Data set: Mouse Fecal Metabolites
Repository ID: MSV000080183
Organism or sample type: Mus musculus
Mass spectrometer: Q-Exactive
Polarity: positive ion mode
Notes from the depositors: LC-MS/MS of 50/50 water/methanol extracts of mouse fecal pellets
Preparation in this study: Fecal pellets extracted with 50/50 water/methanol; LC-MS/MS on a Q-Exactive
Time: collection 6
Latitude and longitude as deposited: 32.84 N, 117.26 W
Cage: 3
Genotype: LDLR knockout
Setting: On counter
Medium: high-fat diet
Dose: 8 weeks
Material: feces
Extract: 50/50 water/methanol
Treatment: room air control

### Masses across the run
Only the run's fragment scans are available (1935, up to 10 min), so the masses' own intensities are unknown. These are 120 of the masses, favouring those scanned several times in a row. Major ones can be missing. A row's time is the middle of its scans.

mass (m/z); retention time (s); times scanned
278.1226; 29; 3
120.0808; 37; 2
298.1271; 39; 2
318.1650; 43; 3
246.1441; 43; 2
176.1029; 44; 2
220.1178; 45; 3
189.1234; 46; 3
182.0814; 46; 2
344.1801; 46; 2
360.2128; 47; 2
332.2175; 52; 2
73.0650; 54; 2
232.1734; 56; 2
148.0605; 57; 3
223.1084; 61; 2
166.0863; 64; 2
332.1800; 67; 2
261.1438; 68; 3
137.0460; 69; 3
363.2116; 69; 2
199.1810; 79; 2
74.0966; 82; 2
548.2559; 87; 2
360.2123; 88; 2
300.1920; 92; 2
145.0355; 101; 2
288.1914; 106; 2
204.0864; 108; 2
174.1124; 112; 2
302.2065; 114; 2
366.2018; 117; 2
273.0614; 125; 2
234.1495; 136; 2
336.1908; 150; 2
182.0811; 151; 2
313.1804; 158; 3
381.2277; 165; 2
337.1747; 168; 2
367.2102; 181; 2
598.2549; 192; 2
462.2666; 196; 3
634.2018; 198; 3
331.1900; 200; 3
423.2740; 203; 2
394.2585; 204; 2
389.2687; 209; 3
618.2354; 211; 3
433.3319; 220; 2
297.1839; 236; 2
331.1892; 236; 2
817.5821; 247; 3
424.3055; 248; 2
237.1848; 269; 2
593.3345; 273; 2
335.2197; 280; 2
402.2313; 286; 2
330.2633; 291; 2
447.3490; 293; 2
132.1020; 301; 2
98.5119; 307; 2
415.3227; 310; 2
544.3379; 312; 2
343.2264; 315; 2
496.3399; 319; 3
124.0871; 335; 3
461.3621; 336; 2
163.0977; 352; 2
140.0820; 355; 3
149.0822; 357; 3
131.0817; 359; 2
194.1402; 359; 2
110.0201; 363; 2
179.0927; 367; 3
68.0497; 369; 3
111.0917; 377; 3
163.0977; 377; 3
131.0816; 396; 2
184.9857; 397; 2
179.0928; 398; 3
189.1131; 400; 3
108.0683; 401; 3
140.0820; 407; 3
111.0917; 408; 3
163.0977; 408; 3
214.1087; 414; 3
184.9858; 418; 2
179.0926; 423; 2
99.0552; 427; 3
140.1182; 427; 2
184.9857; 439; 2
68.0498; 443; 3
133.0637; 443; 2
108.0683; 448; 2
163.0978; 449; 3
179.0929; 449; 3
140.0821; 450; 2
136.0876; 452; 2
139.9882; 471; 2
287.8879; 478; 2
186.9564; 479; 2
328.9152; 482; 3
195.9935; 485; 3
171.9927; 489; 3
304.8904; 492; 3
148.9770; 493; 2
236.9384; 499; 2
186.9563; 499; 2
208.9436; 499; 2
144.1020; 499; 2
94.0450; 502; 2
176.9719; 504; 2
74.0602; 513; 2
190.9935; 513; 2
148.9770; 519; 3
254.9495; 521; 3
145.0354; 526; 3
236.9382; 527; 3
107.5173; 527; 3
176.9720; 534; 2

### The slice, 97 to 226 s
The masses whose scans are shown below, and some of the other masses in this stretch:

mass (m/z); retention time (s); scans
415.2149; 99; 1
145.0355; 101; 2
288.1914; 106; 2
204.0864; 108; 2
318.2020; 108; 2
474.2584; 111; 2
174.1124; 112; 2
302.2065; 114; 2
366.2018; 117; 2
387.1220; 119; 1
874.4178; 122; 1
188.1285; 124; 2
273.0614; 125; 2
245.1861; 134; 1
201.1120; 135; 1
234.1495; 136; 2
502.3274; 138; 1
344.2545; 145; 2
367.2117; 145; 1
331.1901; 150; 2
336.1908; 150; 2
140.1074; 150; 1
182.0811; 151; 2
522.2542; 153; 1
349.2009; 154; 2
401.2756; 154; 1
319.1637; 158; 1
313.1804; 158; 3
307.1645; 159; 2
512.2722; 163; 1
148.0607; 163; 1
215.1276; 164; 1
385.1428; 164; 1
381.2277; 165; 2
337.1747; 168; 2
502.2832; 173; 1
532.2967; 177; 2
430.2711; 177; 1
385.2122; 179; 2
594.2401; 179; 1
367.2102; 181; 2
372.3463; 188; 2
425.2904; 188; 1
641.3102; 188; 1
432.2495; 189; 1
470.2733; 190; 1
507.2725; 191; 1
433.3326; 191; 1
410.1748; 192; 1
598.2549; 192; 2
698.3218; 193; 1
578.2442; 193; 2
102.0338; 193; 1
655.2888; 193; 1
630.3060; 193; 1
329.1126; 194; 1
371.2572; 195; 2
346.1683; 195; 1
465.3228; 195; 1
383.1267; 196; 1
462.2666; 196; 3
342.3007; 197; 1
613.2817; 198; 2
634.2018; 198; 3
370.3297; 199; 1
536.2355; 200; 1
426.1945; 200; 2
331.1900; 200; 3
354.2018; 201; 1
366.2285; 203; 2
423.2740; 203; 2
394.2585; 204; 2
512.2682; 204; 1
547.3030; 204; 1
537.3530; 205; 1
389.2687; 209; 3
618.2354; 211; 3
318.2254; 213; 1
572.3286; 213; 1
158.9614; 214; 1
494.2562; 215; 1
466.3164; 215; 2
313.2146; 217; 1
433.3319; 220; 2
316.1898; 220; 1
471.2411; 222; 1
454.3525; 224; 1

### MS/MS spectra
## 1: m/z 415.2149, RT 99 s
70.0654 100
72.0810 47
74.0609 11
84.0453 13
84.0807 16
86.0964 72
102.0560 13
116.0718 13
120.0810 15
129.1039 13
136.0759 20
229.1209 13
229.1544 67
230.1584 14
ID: Low-mass fragments fit 136.0759 C8H10NO+, 120.0810 C8H10N+, 86.0964 C5H12N+, 84.0807 C5H10N+, 84.0453 C4H6NO+, 74.0609 C3H8NO+, 72.0810 C4H10N+, 70.0654 C4H8N+. Formula: undetermined. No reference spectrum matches.

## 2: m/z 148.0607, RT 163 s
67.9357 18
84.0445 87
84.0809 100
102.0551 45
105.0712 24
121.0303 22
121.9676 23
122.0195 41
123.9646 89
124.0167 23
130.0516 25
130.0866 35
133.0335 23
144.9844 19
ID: Composition C5H10NO4+; not identified further. Much of the strong signal is not assigned to this ion.

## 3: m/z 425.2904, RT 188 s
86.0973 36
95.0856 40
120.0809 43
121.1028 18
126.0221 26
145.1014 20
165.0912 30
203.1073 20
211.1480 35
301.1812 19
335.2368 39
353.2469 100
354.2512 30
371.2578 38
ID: Precursor loses 3 H2O to 371.2578. Low-mass fragments fit 145.1014 C11H13+, 120.0809 C8H10N+, 95.0856 C7H11+, 86.0973 C5H12N+. Formula: undetermined. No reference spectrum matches.

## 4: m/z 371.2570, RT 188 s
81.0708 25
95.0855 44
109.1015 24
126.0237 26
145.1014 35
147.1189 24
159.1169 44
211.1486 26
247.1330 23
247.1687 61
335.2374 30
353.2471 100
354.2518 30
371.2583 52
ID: Precursor loses H2O to 353.2471, 2 H2O to 335.2374. Low-mass fragments fit 159.1169 C12H15+, 145.1014 C11H13+, 109.1015 C8H13+, 95.0855 C7H11+, 81.0708 C6H9+. Formula: undetermined. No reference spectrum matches.

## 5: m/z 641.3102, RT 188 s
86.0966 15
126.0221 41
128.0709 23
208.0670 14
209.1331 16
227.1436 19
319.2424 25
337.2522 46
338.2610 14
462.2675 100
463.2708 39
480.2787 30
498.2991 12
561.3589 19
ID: Low-mass fragments fit 128.0709 C6H10NO2+, 86.0966 C5H12N+. Formula: undetermined. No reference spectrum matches.

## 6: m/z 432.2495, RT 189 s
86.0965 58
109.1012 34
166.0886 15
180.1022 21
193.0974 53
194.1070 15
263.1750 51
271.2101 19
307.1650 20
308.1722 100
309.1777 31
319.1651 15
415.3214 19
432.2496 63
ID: Tentative composition C23H34N3O5+. This ion alone may not settle the call. Estimated probability 0.66.
Annotated peaks: 86.0965 C5H12N+ | 109.1012 C8H13+ | 180.1022 C10H14NO2+ | 193.0974 C10H13N2O2+ | 263.1750 C15H23N2O2+ | 307.1650 C16H23N2O4+ | 308.1722 C16H24N2O4+• | 319.1651 C17H23N2O4+ | 432.2496 C23H34N3O5+ (precursor)

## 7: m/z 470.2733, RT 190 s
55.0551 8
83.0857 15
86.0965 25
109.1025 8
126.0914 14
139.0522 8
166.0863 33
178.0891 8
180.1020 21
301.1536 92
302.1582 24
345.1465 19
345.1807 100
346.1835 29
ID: Low-mass fragments fit 86.0965 C5H12N+, 83.0857 C6H11+, 55.0551 C4H7+. Formula: undetermined. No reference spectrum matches.

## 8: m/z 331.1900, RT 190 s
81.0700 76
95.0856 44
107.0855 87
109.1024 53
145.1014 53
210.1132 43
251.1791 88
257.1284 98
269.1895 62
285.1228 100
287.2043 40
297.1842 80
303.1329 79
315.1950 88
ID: Tentative composition C20H27O4+.

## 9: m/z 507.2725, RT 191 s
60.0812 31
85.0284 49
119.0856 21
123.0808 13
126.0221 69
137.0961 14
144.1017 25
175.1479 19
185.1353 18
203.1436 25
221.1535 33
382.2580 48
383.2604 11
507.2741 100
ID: Likely formula C23H42N2O8S ([M+H]+, ion C23H43N2O8S+). Estimated probability 0.77.
Annotated peaks: 60.0812 C3H10N+ | 85.0284 C4H5O2+ | 119.0856 C9H11+ | 123.0808 C8H11O+ | 126.0221 C2H8NO3S+ | 137.0961 C9H13O+ | 144.1017 C7H14NO2+ | 175.1479 C13H19+ | 185.1353 C11H21S+ | 203.1436 C14H19O+ | 221.1535 C14H21O2+ | 382.2580 C21H36NO5+ | 507.2741 C23H43N2O8S+ (precursor)
Possible structures for C23H42N2O8S [M+H]+ (probability): 11% C[N+](C)(C)CC(CC(=O)[O-])OC(=O)CCCCCCCC=CCCCC(=O)NCCS(=O)(=O)O (in silico) | 89% none of these

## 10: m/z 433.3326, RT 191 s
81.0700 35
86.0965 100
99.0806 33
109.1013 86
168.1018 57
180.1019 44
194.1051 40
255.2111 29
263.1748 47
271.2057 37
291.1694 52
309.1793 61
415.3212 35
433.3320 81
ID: Precursor loses H2O to 415.3212. Low-mass fragments fit 109.1013 C8H13+, 99.0806 C6H11O+, 86.0965 C5H12N+, 81.0700 C6H9+. Formula: undetermined. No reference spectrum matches.

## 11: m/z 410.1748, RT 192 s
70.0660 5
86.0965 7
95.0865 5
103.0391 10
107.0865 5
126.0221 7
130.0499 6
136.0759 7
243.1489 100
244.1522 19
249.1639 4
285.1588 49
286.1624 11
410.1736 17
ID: Tentative composition C19H28N3O5S+. Estimated probability 0.58.
Annotated peaks: 70.0660 C4H8N+ | 86.0965 C5H12N+ | 95.0865 C7H11+ | 103.0391 C4H7O3+ | 107.0865 C8H11+ | 126.0221 C2H8NO3S+ | 130.0499 C5H8NO3+ | 136.0759 C8H10NO+ | 243.1489 C15H19N2O+ | 285.1588 C17H21N2O2+ | 410.1736 C19H28N3O5S+ (precursor)

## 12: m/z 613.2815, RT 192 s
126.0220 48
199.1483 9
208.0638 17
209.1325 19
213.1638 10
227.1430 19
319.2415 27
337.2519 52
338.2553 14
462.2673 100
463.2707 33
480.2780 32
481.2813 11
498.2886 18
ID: [M+NH4]+ of C26H45NO10S2; a weak lead is 3-Sulfocholyltaurine, CC(CCC(=O)NCCS(=O)(=O)O)C1CCC2C3C(O)CC4CC(OS(=O)(=O)O)CCC4(C)C3CC(O)C12C or something close to it. Estimated probability 0.52. Likely class: Steroids and steroid derivatives.
Annotated peaks: 126.0220 C2H8NO3S+ | 199.1483 C15H19+ | 208.0638 C7H14NO4S+ | 213.1638 C16H21+ | 227.1430 C16H19O+ | 462.2673 C22H40NO9+ | 480.2780 C22H42NO10+
Possible structures for C26H45NO10S2 [M+NH4]+ (probability): 28% 3-Sulfocholyltaurine, CC(CCC(=O)NCCS(=O)(=O)O)C1CCC2C3C(O)CC4CC(OS(=O)(=O)O)CCC4(C)C3CC(O)C12C | 14% CC(CCC(=O)NCCS(=O)(=O)O)C1CCC2C3C(OS(=O)(=O)O)CC4CC(O)CCC4(C)C3CC(O)C12C | 3% CC(CCC(=O)NCCS(=O)(=O)O)C1CCC2C3C(O)CC4CC(O)CCC4(C)C3CC(OS(=O)(=O)O)C12C (in silico) | 55% none of these

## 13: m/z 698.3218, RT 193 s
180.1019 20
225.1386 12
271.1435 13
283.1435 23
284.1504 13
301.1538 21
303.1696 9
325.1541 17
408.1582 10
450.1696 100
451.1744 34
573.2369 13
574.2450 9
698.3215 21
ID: Likely formula C35H47N5O8S ([M+H]+, ion C35H48N5O8S+). Estimated probability 0.85. Likely class: Tetrapyrroles and derivatives.
Annotated peaks: 180.1019 C10H14NO2+ | 303.1696 C17H23N2O3+ | 408.1582 C19H26N3O5S+ | 450.1696 C21H28N3O6S+ | 573.2369 C28H37N4O7S+ | 698.3215 C35H48N5O8S+ (precursor)

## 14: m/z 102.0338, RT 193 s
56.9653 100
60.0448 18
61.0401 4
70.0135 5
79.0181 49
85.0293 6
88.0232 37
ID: Low-mass fragments fit 85.0293 C4H5O2+. Formula: undetermined. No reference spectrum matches.

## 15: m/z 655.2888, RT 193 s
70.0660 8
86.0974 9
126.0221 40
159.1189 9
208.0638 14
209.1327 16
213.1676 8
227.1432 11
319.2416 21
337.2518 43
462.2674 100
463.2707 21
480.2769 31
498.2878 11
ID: Likely formula C28H47NO11S2 ([M+NH4]+, ion C28H51N2O11S2+). Estimated probability 0.75.
Annotated peaks: 70.0660 C4H8N+ | 86.0974 C5H12N+ | 126.0221 C2H8NO3S+ | 208.0638 C7H14NO4S+ | 213.1676 C13H25S+ | 227.1432 C16H19O+ | 480.2769 C26H42NO5S+ | 498.2878 C26H44NO6S+

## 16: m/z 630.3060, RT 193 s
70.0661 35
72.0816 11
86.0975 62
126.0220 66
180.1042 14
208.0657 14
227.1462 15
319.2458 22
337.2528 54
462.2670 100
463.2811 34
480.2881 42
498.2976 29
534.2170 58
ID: Low-mass fragments fit 72.0816 C4H10N+, 70.0661 C4H8N+. Formula: undetermined. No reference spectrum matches.

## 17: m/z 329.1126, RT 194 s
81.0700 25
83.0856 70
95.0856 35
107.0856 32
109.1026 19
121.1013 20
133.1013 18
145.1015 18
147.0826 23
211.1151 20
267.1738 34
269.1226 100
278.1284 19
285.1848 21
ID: Tentative composition C17H17N2O5+. This scan alone may not settle the call.

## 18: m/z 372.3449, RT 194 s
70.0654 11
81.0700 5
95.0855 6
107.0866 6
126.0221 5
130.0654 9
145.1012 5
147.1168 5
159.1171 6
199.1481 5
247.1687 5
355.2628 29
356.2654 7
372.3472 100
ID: Tentative composition C22H46NO3+. This scan alone may not settle the call.

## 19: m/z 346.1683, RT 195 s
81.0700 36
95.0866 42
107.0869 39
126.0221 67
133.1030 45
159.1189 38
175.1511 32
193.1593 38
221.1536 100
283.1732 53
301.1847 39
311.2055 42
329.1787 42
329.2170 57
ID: Tentative composition C16H28NO5S+. This scan alone may not settle the call.

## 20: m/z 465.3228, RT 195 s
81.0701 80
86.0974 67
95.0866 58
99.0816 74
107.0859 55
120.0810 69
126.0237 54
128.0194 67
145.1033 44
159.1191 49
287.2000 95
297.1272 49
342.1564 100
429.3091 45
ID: Low-mass fragments fit 120.0810 C8H10N+, 107.0859 C8H11+, 81.0701 C6H9+. Formula: undetermined. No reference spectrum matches.

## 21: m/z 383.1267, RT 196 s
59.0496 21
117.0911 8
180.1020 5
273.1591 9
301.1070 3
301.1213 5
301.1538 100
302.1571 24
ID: Low-mass fragments fit 59.0496 C3H7O+. Formula candidates: C17H23N2O6S+ 0.23. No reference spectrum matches.

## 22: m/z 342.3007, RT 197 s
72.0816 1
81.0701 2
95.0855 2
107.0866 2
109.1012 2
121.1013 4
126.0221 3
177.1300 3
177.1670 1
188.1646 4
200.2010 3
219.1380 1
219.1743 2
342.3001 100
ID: Tentative composition C20H40NO3+. Estimated probability 0.73.
Annotated peaks: 72.0816 C4H10N+ | 81.0701 C6H9+ | 95.0855 C7H11+ | 109.1012 C8H13+ | 121.1013 C9H13+ | 188.1646 C10H22NO2+ | 200.2010 C12H26NO+ | 342.3001 C20H40NO3+ (precursor)

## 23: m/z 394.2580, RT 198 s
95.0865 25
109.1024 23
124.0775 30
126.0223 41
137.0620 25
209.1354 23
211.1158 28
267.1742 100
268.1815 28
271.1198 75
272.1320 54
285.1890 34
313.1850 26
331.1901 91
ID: Composition C22H36NO5+; not identified further. This scan alone may not settle the call.

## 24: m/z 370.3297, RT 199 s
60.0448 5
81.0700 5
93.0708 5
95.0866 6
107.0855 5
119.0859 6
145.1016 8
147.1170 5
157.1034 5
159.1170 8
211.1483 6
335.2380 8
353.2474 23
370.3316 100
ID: Composition C22H44NO3+; not identified further. This scan alone may not settle the call.

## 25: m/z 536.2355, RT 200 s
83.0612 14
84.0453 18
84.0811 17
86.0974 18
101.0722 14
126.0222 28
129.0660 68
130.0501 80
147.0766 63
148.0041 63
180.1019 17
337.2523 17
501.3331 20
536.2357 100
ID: Low-mass fragments fit 147.0766 C5H11N2O3+, 130.0501 C5H8NO3+, 129.0660 C5H9N2O2+, 86.0974 C5H12N+, 84.0811 C5H10N+, 84.0453 C4H6NO+, 83.0612 C4H7N2+. Formula: undetermined. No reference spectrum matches.

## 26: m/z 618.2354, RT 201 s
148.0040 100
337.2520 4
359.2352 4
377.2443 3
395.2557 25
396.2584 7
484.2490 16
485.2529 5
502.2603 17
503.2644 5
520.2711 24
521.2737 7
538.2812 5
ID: [M+Na]+ of C26H45NO10S2; a weak lead is 3-Sulfocholyltaurine, CC(CCC(=O)NCCS(=O)(=O)O)C1CCC2C3C(O)CC4CC(OS(=O)(=O)O)CCC4(C)C3CC(O)C12C or something close to it. Estimated probability 0.52.
Annotated peaks: 148.0040 C2H7NNaO3S+ | 520.2711 C26H43NNaO6S+ loss of H2O4S | 538.2812 C26H45NNaO7S+ loss of SO3
Possible structures for C26H45NO10S2 [M+Na]+ (probability): 14% 3-Sulfocholyltaurine, CC(CCC(=O)NCCS(=O)(=O)O)C1CCC2C3C(O)CC4CC(OS(=O)(=O)O)CCC4(C)C3CC(O)C12C | 9% CC(CCC(=O)NCCS(=O)(=O)O)C1CCC2C3C(OS(=O)(=O)O)CC4CC(O)CCC4(C)C3CC(O)C12C | 7% CC(CCC(=O)NCCS(=O)(=O)O)C1CCC2C3C(OS(=O)(=O)O)C(O)C4CC(O)CCC4(C)C3CCC12C | 70% none of these

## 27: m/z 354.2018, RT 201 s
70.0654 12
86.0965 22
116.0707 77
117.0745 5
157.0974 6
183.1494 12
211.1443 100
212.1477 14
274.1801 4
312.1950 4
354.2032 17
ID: Likely formula C17H27N3O5 ([M+H]+, ion C17H28N3O5+). Estimated probability 0.72.
Annotated peaks: 70.0654 C4H8N+ | 86.0965 C5H12N+ | 116.0707 C5H10NO2+ | 157.0974 C7H13N2O2+ | 183.1494 C10H19N2O+ | 211.1443 C11H19N2O2+ | 354.2032 C17H28N3O5+ (precursor)

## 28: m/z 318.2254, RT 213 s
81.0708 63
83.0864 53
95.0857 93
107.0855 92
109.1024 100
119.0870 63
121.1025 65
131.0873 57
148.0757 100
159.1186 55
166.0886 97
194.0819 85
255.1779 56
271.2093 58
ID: Low-mass fragments fit 107.0855 C8H11+, 95.0857 C7H11+, 83.0864 C6H11+, 81.0708 C6H9+. Formula: undetermined. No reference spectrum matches.

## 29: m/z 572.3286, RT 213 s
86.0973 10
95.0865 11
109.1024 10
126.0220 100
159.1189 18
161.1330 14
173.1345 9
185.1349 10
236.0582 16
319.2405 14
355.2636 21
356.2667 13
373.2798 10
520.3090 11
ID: Likely formula C29H49NO8S ([M+H]+, ion C29H50NO8S+). Estimated probability 0.73. Likely class: Steroids and steroid derivatives.
Annotated peaks: 86.0973 C5H12N+ | 95.0865 C7H11+ | 126.0220 C2H8NO3S+ | 161.1330 C12H17+ | 185.1349 C11H21S+ | 236.0582 C8H14NO5S+ | 355.2636 C24H35O2+ | 373.2798 C24H39NS+•

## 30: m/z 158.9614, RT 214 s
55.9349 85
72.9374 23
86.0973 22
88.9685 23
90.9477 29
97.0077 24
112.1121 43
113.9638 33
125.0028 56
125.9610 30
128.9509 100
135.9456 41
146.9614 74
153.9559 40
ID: Likely salt cluster ion. Estimated probability 0.80.

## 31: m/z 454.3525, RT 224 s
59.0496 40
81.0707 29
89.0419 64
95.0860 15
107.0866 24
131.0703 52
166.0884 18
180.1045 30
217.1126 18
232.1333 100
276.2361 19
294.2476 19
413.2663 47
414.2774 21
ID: Tentative composition C26H48NO5+.

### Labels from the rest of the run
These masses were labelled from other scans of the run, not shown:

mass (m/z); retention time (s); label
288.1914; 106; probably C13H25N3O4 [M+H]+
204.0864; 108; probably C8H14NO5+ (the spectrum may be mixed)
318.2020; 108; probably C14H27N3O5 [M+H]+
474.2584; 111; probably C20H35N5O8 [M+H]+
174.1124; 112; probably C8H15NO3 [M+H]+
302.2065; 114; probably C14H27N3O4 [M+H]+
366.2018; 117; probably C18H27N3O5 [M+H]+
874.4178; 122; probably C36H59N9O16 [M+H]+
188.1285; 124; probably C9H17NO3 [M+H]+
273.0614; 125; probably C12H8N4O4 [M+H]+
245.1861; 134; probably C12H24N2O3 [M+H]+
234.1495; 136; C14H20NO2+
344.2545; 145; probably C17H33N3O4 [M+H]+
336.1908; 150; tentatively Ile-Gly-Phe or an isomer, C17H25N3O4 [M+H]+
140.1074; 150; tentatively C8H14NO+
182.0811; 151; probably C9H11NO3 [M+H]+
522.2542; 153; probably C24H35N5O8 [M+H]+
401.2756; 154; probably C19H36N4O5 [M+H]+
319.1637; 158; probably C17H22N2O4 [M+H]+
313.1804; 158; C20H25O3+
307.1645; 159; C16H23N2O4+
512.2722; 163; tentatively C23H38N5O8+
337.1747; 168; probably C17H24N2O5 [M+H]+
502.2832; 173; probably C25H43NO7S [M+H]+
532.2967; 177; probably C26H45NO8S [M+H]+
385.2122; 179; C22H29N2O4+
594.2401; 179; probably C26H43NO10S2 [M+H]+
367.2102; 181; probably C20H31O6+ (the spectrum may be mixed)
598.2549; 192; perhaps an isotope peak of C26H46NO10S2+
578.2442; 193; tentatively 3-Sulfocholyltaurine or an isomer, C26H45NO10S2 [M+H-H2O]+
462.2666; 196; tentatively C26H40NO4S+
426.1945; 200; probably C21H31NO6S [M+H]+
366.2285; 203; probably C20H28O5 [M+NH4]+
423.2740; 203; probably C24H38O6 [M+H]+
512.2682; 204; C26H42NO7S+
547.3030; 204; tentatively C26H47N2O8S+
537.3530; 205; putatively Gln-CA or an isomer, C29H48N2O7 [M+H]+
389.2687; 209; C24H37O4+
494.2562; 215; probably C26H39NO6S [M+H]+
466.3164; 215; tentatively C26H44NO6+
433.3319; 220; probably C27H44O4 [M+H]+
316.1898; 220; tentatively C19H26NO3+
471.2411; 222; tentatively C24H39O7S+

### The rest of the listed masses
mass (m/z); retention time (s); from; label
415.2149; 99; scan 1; not assigned
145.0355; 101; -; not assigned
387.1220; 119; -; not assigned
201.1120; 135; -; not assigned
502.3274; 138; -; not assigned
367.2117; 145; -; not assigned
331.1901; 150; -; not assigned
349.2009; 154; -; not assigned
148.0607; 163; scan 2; probably C5H10NO4+ (the spectrum may be mixed)
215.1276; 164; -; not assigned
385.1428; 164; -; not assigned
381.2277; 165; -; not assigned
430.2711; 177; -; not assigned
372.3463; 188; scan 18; tentatively C22H46NO3+
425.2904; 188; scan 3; not assigned
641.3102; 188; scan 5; not assigned
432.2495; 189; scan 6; tentatively C23H34N3O5+
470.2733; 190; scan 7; not assigned
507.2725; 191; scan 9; probably C23H42N2O8S [M+H]+
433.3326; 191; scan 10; not assigned
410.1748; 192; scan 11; tentatively C19H28N3O5S+
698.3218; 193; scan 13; probably C35H47N5O8S [M+H]+
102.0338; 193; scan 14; not assigned
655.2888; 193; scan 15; probably C28H47NO11S2 [M+NH4]+
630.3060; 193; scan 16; not assigned
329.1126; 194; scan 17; tentatively C17H17N2O5+
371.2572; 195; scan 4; not assigned
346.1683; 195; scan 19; tentatively C16H28NO5S+
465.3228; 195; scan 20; not assigned
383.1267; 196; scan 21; not assigned
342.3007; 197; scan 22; tentatively C20H40NO3+
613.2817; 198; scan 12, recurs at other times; tentatively 3-Sulfocholyltaurine or an isomer, C26H45NO10S2 [M+NH4]+ (perhaps background, or a peak's tail)
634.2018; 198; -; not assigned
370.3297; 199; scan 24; probably C22H44NO3+
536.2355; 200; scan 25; not assigned
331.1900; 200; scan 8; tentatively C20H27O4+
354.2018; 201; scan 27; probably C17H27N3O5 [M+H]+
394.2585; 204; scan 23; probably C22H36NO5+
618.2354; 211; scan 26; tentatively 3-Sulfocholyltaurine or an isomer, C26H45NO10S2 [M+Na]+
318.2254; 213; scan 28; not assigned
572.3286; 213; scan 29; probably C29H49NO8S [M+H]+
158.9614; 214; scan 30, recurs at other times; probably a salt cluster ion (perhaps background, or a peak's tail)
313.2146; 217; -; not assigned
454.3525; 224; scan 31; tentatively C26H48NO5+